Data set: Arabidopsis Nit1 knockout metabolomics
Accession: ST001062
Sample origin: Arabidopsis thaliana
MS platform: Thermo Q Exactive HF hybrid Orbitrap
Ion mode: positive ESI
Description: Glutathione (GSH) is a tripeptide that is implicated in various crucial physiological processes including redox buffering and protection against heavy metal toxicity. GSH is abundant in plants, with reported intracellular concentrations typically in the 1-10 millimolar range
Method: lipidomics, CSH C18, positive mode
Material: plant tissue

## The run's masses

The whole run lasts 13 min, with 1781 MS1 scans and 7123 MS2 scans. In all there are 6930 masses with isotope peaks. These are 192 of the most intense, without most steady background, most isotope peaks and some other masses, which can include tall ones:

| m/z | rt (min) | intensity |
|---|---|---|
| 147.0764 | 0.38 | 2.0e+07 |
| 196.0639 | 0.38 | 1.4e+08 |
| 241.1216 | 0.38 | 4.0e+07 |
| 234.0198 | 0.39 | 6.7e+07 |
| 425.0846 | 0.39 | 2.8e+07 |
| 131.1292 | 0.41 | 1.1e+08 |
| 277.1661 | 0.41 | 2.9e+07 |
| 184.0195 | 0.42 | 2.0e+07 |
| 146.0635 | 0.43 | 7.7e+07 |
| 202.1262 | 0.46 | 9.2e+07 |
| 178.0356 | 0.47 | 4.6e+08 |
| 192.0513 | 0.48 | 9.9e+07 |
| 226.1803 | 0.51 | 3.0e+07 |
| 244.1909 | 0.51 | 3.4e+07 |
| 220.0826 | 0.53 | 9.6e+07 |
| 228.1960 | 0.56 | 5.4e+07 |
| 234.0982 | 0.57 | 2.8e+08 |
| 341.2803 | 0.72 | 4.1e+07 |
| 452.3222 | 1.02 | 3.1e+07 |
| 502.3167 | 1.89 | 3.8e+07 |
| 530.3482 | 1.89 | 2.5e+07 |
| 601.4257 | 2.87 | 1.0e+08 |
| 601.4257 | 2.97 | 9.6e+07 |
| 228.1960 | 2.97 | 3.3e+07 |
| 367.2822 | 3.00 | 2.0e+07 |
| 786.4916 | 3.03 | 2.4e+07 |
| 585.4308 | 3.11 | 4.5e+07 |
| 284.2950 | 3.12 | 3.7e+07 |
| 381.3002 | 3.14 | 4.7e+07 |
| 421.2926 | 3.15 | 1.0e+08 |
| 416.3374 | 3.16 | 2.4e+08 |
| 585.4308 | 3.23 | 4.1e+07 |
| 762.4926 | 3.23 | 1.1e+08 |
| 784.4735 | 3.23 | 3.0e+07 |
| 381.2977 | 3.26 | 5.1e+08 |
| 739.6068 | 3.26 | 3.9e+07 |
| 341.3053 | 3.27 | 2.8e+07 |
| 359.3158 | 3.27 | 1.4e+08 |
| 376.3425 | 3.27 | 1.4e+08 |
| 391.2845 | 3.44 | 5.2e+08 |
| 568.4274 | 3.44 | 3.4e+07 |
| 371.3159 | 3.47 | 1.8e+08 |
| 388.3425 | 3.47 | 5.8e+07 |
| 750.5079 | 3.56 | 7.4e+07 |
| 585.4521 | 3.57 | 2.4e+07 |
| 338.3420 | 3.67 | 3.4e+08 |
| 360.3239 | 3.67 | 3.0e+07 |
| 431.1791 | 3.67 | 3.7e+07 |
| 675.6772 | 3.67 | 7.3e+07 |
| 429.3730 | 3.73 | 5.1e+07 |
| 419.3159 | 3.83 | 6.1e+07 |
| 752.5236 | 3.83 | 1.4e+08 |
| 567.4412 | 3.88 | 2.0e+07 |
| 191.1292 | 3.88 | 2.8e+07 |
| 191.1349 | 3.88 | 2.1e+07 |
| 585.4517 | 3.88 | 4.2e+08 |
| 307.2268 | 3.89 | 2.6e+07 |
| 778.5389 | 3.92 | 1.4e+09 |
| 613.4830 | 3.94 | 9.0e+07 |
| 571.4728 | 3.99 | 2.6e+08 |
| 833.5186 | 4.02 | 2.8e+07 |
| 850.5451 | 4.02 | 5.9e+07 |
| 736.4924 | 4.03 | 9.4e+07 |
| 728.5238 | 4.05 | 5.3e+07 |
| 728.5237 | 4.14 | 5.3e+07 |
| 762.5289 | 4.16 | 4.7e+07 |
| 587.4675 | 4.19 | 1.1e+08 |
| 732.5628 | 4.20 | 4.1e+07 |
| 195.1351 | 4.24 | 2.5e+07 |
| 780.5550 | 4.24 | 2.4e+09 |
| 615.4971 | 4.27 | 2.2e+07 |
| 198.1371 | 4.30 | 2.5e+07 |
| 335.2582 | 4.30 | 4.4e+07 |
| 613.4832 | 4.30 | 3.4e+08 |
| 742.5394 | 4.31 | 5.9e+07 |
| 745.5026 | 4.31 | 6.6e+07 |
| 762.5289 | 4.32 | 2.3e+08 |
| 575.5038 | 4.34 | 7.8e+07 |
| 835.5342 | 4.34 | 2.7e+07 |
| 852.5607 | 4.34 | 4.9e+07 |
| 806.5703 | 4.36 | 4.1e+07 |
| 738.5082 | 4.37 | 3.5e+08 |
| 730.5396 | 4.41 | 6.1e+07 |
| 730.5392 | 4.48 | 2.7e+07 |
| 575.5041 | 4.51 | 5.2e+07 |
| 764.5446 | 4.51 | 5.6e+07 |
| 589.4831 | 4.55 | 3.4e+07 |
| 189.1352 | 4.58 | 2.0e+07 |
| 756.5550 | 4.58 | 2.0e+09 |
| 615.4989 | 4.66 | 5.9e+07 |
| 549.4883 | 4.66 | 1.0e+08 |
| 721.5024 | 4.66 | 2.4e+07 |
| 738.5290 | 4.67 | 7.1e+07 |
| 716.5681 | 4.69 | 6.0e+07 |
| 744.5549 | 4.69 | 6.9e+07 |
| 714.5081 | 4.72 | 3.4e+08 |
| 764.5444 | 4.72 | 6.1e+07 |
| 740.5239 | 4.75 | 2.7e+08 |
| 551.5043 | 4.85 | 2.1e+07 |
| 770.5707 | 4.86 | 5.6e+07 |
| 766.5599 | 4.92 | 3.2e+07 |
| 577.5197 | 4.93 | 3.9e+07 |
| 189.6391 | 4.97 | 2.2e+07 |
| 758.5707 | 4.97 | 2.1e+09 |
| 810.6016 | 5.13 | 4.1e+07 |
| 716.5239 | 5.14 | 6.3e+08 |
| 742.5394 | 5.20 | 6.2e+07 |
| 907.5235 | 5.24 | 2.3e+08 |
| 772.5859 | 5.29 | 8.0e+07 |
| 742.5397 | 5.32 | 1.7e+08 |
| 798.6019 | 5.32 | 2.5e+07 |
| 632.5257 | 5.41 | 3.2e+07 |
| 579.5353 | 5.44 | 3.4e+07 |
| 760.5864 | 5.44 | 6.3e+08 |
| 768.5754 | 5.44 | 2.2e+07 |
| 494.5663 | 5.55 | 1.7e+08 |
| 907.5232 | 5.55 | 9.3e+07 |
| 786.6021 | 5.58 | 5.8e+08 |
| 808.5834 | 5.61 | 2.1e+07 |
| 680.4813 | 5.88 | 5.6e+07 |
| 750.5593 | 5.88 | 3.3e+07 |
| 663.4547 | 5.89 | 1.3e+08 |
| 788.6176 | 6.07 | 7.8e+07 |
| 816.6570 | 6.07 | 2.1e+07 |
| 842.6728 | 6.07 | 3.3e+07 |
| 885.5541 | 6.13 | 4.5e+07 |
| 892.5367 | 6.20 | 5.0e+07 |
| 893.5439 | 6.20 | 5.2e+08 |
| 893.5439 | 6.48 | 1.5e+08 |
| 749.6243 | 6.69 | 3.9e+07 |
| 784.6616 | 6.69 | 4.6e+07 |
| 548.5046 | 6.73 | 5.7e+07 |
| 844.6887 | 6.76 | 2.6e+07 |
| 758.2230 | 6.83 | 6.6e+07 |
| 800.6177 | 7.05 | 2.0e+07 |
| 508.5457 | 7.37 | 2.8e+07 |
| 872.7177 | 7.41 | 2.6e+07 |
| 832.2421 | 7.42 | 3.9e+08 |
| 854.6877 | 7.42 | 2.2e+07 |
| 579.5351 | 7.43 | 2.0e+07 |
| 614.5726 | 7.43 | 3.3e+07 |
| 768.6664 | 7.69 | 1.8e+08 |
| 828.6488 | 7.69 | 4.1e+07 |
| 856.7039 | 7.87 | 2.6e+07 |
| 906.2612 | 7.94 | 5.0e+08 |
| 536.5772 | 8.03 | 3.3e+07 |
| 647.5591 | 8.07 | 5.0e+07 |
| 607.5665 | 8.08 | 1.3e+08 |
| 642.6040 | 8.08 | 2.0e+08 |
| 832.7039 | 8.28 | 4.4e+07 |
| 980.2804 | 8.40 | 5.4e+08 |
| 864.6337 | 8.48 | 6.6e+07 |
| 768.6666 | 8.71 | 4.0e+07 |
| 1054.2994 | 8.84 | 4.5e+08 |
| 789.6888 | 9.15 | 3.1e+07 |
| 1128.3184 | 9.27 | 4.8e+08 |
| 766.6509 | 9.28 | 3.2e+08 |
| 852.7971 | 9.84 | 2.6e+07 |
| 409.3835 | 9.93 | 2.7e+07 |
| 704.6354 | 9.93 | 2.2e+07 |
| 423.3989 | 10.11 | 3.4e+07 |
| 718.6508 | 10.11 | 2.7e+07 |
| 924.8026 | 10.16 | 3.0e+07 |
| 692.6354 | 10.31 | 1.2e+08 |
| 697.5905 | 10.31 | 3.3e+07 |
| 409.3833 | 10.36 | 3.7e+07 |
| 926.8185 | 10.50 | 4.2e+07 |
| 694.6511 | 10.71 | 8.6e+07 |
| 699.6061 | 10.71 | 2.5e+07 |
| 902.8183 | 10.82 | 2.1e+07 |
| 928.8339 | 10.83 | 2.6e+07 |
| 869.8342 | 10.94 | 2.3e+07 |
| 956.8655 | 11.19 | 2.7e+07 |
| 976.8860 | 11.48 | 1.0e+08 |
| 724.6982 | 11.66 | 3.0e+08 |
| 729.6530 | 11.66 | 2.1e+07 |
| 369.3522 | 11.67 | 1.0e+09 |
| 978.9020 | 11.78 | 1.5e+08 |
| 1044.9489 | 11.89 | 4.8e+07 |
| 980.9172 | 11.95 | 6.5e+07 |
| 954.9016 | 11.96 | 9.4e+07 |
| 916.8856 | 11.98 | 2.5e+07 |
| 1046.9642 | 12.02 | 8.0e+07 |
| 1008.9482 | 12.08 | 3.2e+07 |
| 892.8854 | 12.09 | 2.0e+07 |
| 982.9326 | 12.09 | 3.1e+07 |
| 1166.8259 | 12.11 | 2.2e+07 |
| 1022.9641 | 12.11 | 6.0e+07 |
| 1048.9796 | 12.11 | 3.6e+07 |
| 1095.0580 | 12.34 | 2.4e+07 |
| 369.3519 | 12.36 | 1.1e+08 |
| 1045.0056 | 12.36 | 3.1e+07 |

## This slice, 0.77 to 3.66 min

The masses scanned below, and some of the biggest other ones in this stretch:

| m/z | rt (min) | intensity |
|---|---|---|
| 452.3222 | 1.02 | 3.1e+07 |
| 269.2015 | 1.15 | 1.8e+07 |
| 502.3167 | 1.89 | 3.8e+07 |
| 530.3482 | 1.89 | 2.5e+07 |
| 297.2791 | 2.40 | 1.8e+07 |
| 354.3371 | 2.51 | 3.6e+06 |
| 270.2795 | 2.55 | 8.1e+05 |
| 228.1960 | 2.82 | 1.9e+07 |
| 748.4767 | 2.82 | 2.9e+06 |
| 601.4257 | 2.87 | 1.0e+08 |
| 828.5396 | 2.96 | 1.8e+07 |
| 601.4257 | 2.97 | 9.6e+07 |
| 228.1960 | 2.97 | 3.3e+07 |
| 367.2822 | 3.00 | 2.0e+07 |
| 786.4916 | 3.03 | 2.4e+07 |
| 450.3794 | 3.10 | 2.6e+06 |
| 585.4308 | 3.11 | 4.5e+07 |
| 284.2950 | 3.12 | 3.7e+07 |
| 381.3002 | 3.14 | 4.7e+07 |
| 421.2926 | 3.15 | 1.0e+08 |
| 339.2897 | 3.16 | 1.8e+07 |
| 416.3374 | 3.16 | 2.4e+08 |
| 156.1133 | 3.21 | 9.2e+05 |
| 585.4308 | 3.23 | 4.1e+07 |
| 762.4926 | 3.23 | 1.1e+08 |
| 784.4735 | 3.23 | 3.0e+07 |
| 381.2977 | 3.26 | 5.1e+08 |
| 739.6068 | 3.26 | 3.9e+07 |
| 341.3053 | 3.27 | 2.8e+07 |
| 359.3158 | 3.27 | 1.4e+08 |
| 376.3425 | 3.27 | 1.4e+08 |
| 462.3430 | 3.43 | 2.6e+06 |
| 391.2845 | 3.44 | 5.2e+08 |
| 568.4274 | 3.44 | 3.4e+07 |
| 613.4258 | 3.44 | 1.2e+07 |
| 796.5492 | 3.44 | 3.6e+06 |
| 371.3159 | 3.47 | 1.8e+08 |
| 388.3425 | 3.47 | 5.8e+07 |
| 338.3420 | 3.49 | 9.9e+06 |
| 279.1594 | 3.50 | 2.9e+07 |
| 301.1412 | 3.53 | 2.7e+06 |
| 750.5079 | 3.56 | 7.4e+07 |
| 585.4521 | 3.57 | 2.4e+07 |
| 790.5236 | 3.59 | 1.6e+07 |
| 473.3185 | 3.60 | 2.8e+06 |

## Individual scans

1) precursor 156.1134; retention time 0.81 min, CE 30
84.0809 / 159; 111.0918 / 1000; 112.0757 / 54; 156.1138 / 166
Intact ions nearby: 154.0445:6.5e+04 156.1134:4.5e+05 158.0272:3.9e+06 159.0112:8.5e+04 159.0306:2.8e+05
Ion formula C7H14N3O+; adduct and structure open. (p = 0.98). Likely class: Carboxylic acids and derivatives.
Peaks:
- m/z 156.1138 precursor
- m/z 112.0757 C6H10NO+ loss of CH4N2
- m/z 111.0918 C6H11N2+ loss of CH3NO
- m/z 84.0809 C5H10N+ loss of C2H4N2O

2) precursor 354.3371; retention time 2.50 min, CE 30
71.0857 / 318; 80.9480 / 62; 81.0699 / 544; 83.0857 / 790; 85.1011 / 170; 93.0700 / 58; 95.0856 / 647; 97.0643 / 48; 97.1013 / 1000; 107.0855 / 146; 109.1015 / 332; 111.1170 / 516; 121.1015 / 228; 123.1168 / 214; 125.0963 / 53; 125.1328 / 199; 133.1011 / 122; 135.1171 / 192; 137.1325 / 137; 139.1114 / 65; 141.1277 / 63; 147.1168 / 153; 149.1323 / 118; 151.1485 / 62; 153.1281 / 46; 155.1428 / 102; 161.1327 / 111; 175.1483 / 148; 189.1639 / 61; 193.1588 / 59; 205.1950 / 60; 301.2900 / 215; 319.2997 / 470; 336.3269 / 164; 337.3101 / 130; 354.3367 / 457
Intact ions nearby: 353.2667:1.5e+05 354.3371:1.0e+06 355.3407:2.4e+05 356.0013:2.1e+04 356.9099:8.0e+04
Ion formula C22H44NO2+; adduct and structure open. (p = 0.96).
Peaks:
- m/z 354.3367 precursor
- m/z 337.3101 C22H41O2+ loss of NH3
- m/z 336.3269 C22H42NO+ loss of H2O
- m/z 319.2997 C22H39O+ loss of H2O + NH3
- m/z 301.2900 C22H37+ loss of 2 H2O + NH3
- m/z 193.1588 C13H21O+
- m/z 189.1639 C14H21+
- m/z 175.1483 C13H19+
- m/z 161.1327 C12H17+
- m/z 155.1428 C10H19O+
- m/z 153.1281 C10H17O+
- m/z 151.1485 C11H19+
- m/z 149.1323 C11H17+
- m/z 147.1168 C11H15+
- m/z 141.1277 C9H17O+
- m/z 139.1114 C9H15O+
- m/z 137.1325 C10H17+
- m/z 135.1171 C10H15+
- m/z 133.1011 C10H13+
- m/z 125.1328 C9H17+
- m/z 125.0963 C8H13O+
- m/z 123.1168 C9H15+
- m/z 111.1170 C8H15+
- m/z 109.1015 C8H13+
- m/z 107.0855 C8H11+
- m/z 97.1013 C7H13+
- m/z 97.0643 C6H9O+
- m/z 95.0856 C7H11+
- m/z 93.0700 C7H9+
- m/z 85.1011 C6H13+
- m/z 83.0857 C6H11+
- m/z 81.0699 C6H9+
- m/z 71.0857 C5H11+

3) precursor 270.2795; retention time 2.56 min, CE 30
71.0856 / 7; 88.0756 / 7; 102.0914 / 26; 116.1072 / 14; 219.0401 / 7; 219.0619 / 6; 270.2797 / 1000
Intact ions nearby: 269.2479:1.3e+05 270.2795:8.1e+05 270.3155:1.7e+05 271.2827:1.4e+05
Likely formula C17H35NO ([M+H]+, ion C17H36NO+). (p = 0.94). Likely class: Fatty Acyls.
Peaks:
- m/z 270.2797 precursor
- m/z 116.1072 C6H14NO+
- m/z 102.0914 C5H12NO+
- m/z 88.0756 C4H10NO+
- m/z 71.0856 C5H11+

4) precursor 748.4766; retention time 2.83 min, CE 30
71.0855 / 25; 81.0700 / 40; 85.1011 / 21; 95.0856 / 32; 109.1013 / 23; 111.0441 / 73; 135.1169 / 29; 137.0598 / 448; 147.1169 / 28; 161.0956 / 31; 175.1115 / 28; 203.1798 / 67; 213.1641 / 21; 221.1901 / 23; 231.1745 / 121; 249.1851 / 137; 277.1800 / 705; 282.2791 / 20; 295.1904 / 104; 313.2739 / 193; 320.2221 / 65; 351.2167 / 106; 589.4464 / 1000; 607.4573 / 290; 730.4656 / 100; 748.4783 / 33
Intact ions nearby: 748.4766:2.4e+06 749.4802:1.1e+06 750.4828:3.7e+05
Best ion formula, uncertain: C38H71NO11P+. (p = 0.52).
Peaks:
- m/z 748.4783 precursor
- m/z 730.4656 C38H69NO10P+ loss of H2O
- m/z 607.4573 C36H63O7+
- m/z 589.4464 C36H61O6+
- m/z 351.2167 C20H31O5+
- m/z 320.2221 C19H30NO3+
- m/z 313.2739 C19H37O3+
- m/z 295.1904 C17H27O4+
- m/z 277.1800 C17H25O3+
- m/z 249.1851 C16H25O2+
- m/z 231.1745 C16H23O+
- m/z 203.1798 C15H23+
- m/z 137.0598 C8H9O2+
- m/z 111.0441 C6H7O2+
- m/z 81.0700 C6H9+

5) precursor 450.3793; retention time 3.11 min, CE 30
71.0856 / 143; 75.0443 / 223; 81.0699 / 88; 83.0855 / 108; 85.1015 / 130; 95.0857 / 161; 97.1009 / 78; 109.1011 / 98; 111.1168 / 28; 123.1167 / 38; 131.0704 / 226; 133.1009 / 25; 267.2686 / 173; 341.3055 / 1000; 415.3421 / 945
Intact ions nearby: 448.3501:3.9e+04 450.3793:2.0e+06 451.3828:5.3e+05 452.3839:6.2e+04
Likely formula C24H48O6 ([M+NH4]+, ion C24H52NO6+). (p = 1.00). Likely class: Glycerolipids.
Peaks:
- m/z 415.3421 C24H47O5+ loss of H2O + NH3
- m/z 341.3055 C21H41O3+
- m/z 131.0704 C6H11O3+
- m/z 109.1011 C8H13+
- m/z 97.1009 C7H13+
- m/z 95.0857 C7H11+
- m/z 85.1015 C6H13+
- m/z 83.0855 C6H11+
- m/z 81.0699 C6H9+
- m/z 75.0443 C3H7O2+
- m/z 71.0856 C5H11+
Structure candidates for C24H48O6 [M+NH4]+, most likely first:
- 3-(2,3-Dihydroxypropoxy)-2-hydroxypropyl stearate, CCCCCCCCCCCCCCCCCC(=O)OCC(O)COCC(O)CO 0.49
- CCCCCCCCCCCCCCCCCC(=O)OC(CO)COCC(O)CO 0.09
- CC(C)CCCCCCCCCCCCCCC(=O)OCC(O)COCC(O)CO 0.07
- [2-(2,3-dihydroxypropoxy)-3-hydroxypropyl] octadecanoate, CCCCCCCCCCCCCCCCCC(=O)OCC(CO)OCC(O)CO 0.04
- other 0.31

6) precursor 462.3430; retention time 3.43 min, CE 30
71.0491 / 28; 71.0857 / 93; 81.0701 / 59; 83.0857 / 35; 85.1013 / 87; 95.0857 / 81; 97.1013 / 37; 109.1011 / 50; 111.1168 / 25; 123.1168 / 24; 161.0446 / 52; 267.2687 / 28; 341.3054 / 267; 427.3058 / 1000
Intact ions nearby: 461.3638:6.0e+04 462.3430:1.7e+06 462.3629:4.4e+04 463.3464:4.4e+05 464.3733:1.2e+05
Best ion formula, uncertain: C24H48NO7+.
Peaks:
- m/z 427.3058 C24H43O6+ loss of H2O + NH3
- m/z 341.3054 C21H41O3+
- m/z 161.0446 C6H9O5+
- m/z 109.1011 C8H13+
- m/z 95.0857 C7H11+
- m/z 85.1013 C6H13+
- m/z 81.0701 C6H9+
- m/z 71.0857 C5H11+

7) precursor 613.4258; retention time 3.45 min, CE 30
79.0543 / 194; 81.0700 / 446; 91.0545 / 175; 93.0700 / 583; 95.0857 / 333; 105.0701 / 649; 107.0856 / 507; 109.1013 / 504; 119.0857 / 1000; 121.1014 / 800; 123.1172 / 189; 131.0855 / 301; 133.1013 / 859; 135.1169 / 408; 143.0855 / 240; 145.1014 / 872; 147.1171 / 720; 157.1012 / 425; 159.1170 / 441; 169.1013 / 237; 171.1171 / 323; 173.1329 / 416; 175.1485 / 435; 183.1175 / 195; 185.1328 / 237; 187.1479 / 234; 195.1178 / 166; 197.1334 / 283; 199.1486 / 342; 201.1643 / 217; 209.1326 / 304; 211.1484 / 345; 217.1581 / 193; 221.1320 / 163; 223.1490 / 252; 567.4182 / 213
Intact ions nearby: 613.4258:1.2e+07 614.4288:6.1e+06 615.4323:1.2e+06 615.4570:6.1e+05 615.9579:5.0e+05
Best ion formula, uncertain: C41H57O4+. (p = 0.72).
Peaks:
- m/z 223.1490 C17H19+
- m/z 221.1320 C17H17+
- m/z 217.1581 C15H21O+
- m/z 211.1484 C16H19+
- m/z 209.1326 C16H17+
- m/z 201.1643 C15H21+
- m/z 199.1486 C15H19+
- m/z 197.1334 C15H17+
- m/z 195.1178 C15H15+
- m/z 187.1479 C14H19+
- m/z 185.1328 C14H17+
- m/z 183.1175 C14H15+
- m/z 175.1485 C13H19+
- m/z 173.1329 C13H17+
- m/z 171.1171 C13H15+
- m/z 169.1013 C13H13+
- m/z 159.1170 C12H15+
- m/z 157.1012 C12H13+
- m/z 147.1171 C11H15+
- m/z 145.1014 C11H13+
- m/z 143.0855 C11H11+
- m/z 135.1169 C10H15+
- m/z 133.1013 C10H13+
- m/z 131.0855 C10H11+
- m/z 123.1172 C9H15+
- m/z 119.0857 C9H11+
- m/z 109.1013 C8H13+
- m/z 107.0856 C8H11+
- m/z 105.0701 C8H9+
- m/z 95.0857 C7H11+
- m/z 93.0700 C7H9+
- m/z 91.0545 C7H7+
- m/z 81.0700 C6H9+
- m/z 79.0543 C6H7+

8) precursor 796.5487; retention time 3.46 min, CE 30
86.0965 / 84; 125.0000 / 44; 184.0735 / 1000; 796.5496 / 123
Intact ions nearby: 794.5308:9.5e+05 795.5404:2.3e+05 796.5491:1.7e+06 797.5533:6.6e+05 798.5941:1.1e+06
Best ion formula, uncertain: C42H80NNaO9P+. (p = 0.88). Likely class: Glycerophospholipids. This ion alone may not settle the call.
Peaks:
- m/z 796.5496 precursor
- m/z 86.0965 C5H12N+

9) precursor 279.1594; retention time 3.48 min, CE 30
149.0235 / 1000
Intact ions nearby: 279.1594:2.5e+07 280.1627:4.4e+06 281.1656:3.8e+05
Likely formula C16H22O4 ([M+H]+, ion C16H23O4+). (p = 0.77). Likely class: Benzene and substituted derivatives.
Peaks:
- m/z 149.0235 C8H5O3+
Structure candidates for C16H22O4 [M+H]+, most likely first:
- Dibutyl phthalate, CCCCOC(=O)c1ccccc1C(=O)OCCCC 0.43
- Diisobutyl phthalate, CC(C)COC(=O)c1ccccc1C(=O)OCC(C)C 0.10
- Octyl hydrogen phthalate, CCCCCCCCOC(=O)c1ccccc1C(=O)O 0.08
- other 0.39

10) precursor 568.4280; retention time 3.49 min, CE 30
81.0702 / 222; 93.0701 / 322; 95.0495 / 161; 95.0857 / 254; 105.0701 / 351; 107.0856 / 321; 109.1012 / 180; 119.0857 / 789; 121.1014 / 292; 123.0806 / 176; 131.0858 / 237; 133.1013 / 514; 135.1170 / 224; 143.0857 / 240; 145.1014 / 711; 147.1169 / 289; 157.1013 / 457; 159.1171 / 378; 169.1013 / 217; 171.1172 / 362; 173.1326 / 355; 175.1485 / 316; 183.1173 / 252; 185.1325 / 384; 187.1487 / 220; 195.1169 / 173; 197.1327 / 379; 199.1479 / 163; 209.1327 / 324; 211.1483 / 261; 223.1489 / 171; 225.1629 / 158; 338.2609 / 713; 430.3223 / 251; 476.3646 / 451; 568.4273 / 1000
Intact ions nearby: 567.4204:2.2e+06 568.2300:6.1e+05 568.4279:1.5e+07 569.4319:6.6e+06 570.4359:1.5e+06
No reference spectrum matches. Candidate ion formulas, none certain: C36H59NO2P+ 0.20. By mass alone: 173.1326 C13H17+, 171.1172 C13H15+, 169.1013 C13H13+, 159.1171 C12H15+, 157.1013 C12H13+, 147.1169 C11H15+, 145.1014 C11H13+, 143.0857 C11H11+, 135.1170 C10H15+, 133.1013 C10H13+, 131.0858 C10H11+, 123.0806 C8H11O+, 119.0857 C9H11+, 109.1012 C8H13+, 107.0856 C8H11+, 105.0701 C8H9+, 95.0857 C7H11+, 95.0495 C6H7O+, 93.0701 C7H9+, 81.0702 C6H9+.

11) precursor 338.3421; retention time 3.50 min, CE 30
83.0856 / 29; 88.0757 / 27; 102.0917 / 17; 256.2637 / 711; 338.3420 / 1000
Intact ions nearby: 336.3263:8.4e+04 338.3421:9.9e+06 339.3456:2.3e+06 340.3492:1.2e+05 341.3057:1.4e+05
Likely formula C22H43NO ([M+H]+, ion C22H44NO+). (p = 0.75).
Peaks:
- m/z 338.3420 precursor
- m/z 256.2637 C16H34NO+ loss of C6H10
- m/z 83.0856 C6H11+
Structure candidates for C22H43NO [M+H]+, most likely first:
- N-cyclohexylhexadecanamide, CCCCCCCCCCCCCCCC(=O)NC1CCCCC1 0.11
- other 0.89

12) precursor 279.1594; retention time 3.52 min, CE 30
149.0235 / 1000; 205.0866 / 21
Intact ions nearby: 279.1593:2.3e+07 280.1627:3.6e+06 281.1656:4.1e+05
[M+H]+ of C16H22O4; a weak lead is Dibutyl phthalate, CCCCOC(=O)c1ccccc1C(=O)OCCCC or something close to it. (p = 0.58). Likely class: Benzene and substituted derivatives.
Peaks:
- m/z 149.0235 C8H5O3+
Structure candidates for C16H22O4 [M+H]+, most likely first:
- Dibutyl phthalate, CCCCOC(=O)c1ccccc1C(=O)OCCCC 0.44
- Diisobutyl phthalate, CC(C)COC(=O)c1ccccc1C(=O)OCC(C)C 0.06
- Octyl hydrogen phthalate, CCCCCCCCOC(=O)c1ccccc1C(=O)O 0.05
- other 0.45

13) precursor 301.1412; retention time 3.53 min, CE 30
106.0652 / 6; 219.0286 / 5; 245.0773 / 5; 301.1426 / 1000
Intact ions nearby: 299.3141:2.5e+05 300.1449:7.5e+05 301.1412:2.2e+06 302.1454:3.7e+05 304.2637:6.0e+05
Ion formula C16H22NaO4+; adduct and structure open. This ion alone may not settle the call.

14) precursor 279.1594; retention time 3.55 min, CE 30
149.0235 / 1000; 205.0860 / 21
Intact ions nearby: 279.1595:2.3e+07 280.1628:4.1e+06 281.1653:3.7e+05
[M+H]+ of C16H22O4; a weak lead is Dibutyl phthalate, CCCCOC(=O)c1ccccc1C(=O)OCCCC or something close to it. (p = 0.58). Likely class: Benzene and substituted derivatives.
Peaks:
- m/z 149.0235 C8H5O3+
Structure candidates for C16H22O4 [M+H]+, most likely first:
- Dibutyl phthalate, CCCCOC(=O)c1ccccc1C(=O)OCCCC 0.44
- Diisobutyl phthalate, CC(C)COC(=O)c1ccccc1C(=O)OCC(C)C 0.07
- Octyl hydrogen phthalate, CCCCCCCCOC(=O)c1ccccc1C(=O)O 0.05
- other 0.44

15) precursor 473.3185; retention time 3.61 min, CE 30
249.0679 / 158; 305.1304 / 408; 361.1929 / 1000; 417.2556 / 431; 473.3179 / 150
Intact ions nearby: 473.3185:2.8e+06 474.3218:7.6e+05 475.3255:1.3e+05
Likely formula C29H45O3P ([M+H]+, ion C29H46O3P+). (p = 0.92). Likely class: Benzene and substituted derivatives.
Peaks:
- m/z 473.3179 precursor
- m/z 417.2556 C25H38O3P+ loss of C4H8
- m/z 361.1929 C21H30O3P+
- m/z 305.1304 C17H22O3P+
- m/z 249.0679 C13H14O3P+
Structure candidates for C29H45O3P [M+H]+, most likely first:
- CC(C)(C)c1ccc(OP(C)(=O)Oc2ccc(C(C)(C)C)cc2C(C)(C)C)c(C(C)(C)C)c1 0.25
- bis(2,4-ditert-butylphenyl) methyl phosphite, COP(Oc1ccc(C(C)(C)C)cc1C(C)(C)C)Oc1ccc(C(C)(C)C)cc1C(C)(C)C 0.14
- Cc1cc(C(C)(C)C)c(OP(O)Oc2ccc(C(C)(C)C)cc2C(C)(C)C)c(C(C)(C)C)c1 0.11
- other 0.50

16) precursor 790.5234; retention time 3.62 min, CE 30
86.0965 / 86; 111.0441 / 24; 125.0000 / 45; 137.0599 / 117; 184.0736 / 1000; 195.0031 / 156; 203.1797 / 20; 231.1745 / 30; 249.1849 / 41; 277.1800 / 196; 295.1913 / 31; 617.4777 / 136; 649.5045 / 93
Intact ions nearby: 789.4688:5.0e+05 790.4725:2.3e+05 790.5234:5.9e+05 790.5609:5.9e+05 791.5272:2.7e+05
Best ion formula, uncertain: C41H77NO11P+. (p = 0.71) The spectrum may be mixed.
Peaks:
- m/z 649.5045 C39H69O7+
- m/z 617.4777 C38H65O6+
- m/z 277.1800 C17H25O3+
- m/z 249.1849 C16H25O2+
- m/z 184.0736 C5H15NO4P+
- m/z 137.0599 C8H9O2+
- m/z 125.0000 C2H6O4P+
- m/z 86.0965 C5H12N+

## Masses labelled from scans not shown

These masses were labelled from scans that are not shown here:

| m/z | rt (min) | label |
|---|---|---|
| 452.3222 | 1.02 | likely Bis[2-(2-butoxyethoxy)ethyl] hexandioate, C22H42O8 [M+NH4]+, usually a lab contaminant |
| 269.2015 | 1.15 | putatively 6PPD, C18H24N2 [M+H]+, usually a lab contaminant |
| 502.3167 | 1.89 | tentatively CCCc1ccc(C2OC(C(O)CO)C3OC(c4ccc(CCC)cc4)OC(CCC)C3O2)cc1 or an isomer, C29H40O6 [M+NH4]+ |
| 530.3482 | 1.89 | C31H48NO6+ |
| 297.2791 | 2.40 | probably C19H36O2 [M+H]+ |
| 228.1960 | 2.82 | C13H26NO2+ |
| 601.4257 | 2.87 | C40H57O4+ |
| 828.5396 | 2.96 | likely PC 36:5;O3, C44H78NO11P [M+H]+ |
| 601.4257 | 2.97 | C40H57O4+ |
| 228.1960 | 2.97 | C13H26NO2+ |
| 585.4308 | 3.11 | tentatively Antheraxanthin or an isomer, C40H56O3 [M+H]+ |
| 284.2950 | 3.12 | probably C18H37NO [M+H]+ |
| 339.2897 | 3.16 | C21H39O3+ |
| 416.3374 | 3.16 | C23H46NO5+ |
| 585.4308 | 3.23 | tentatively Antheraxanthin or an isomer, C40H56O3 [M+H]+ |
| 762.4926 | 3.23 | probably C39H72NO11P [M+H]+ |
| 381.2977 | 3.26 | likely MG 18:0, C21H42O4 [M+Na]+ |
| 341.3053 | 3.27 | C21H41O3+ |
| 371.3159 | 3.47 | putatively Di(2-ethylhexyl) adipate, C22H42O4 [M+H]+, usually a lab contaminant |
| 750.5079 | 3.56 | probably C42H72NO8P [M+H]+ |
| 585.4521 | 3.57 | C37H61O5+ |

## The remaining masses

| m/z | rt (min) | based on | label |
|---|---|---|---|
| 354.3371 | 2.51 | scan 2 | C22H44NO2+ |
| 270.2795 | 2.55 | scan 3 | probably C17H35NO [M+H]+ |
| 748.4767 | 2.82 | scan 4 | tentatively C38H71NO11P+ |
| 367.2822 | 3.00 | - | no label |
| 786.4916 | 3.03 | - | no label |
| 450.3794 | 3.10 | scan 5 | probably C24H48O6 [M+NH4]+ |
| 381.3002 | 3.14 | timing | probably [M+H-H2O]+ of the molecule that gives 416.3374 (C23H42O5) |
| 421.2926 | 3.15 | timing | probably [M+Na]+ of the molecule that gives 416.3374 (C23H42O5) |
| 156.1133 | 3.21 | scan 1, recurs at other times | C7H14N3O+ (perhaps background, or a peak's tail) |
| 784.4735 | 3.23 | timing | probably [M+Na]+ of the molecule that gives 762.4926 (C39H72NO11P) |
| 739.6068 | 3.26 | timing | probably [2M+Na]+ of the molecule that gives 381.2977 (likely MG 18:0) |
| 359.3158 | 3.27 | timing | probably [M+H]+ of the molecule that gives 381.2977 (likely MG 18:0) |
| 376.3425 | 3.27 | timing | probably [M+NH4]+ of the molecule that gives 381.2977 (likely MG 18:0) |
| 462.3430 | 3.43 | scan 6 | tentatively C24H48NO7+ |
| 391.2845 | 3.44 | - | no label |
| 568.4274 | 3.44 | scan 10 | no label |
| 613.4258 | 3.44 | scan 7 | tentatively C41H57O4+ |
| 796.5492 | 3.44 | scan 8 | tentatively C42H80NNaO9P+ |
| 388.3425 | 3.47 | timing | probably [M+NH4]+ of the molecule that gives 371.3159 (putatively Di(2-ethylhexyl) adipate), usually a lab contaminant |
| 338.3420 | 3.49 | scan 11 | probably C22H43NO [M+H]+ |
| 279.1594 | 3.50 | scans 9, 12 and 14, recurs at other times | tentatively Dibutyl phthalate or an isomer, C16H22O4 [M+H]+, usually a lab contaminant (perhaps background, or a peak's tail) |
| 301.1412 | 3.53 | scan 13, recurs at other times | probably C16H22NaO4+ (perhaps background, or a peak's tail) |
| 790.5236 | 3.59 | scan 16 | tentatively C41H77NO11P+ (the spectrum may be mixed) |
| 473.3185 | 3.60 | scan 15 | probably C29H45O3P [M+H]+ |

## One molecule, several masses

- At 3.16 min, 3 masses probably come from one molecule, C23H42O5: 416.3374 [M+NH4]+, 421.2926 [M+Na]+ and 381.3002 [M+H-H2O]+.
- At 3.23 min, 2 masses probably come from one molecule, C39H72NO11P: 762.4926 [M+H]+ and 784.4735 [M+Na]+.
- At 3.26 min, 4 masses probably come from one molecule, likely MG 18:0 (C21H42O4): 381.2977 [M+Na]+, 359.3158 [M+H]+, 376.3425 [M+NH4]+ and 739.6068 [2M+Na]+.
- At 3.47 min, 2 masses probably come from one molecule, putatively Di(2-ethylhexyl) adipate (C22H42O4), usually a lab contaminant: 371.3159 [M+H]+ and 388.3425 [M+NH4]+.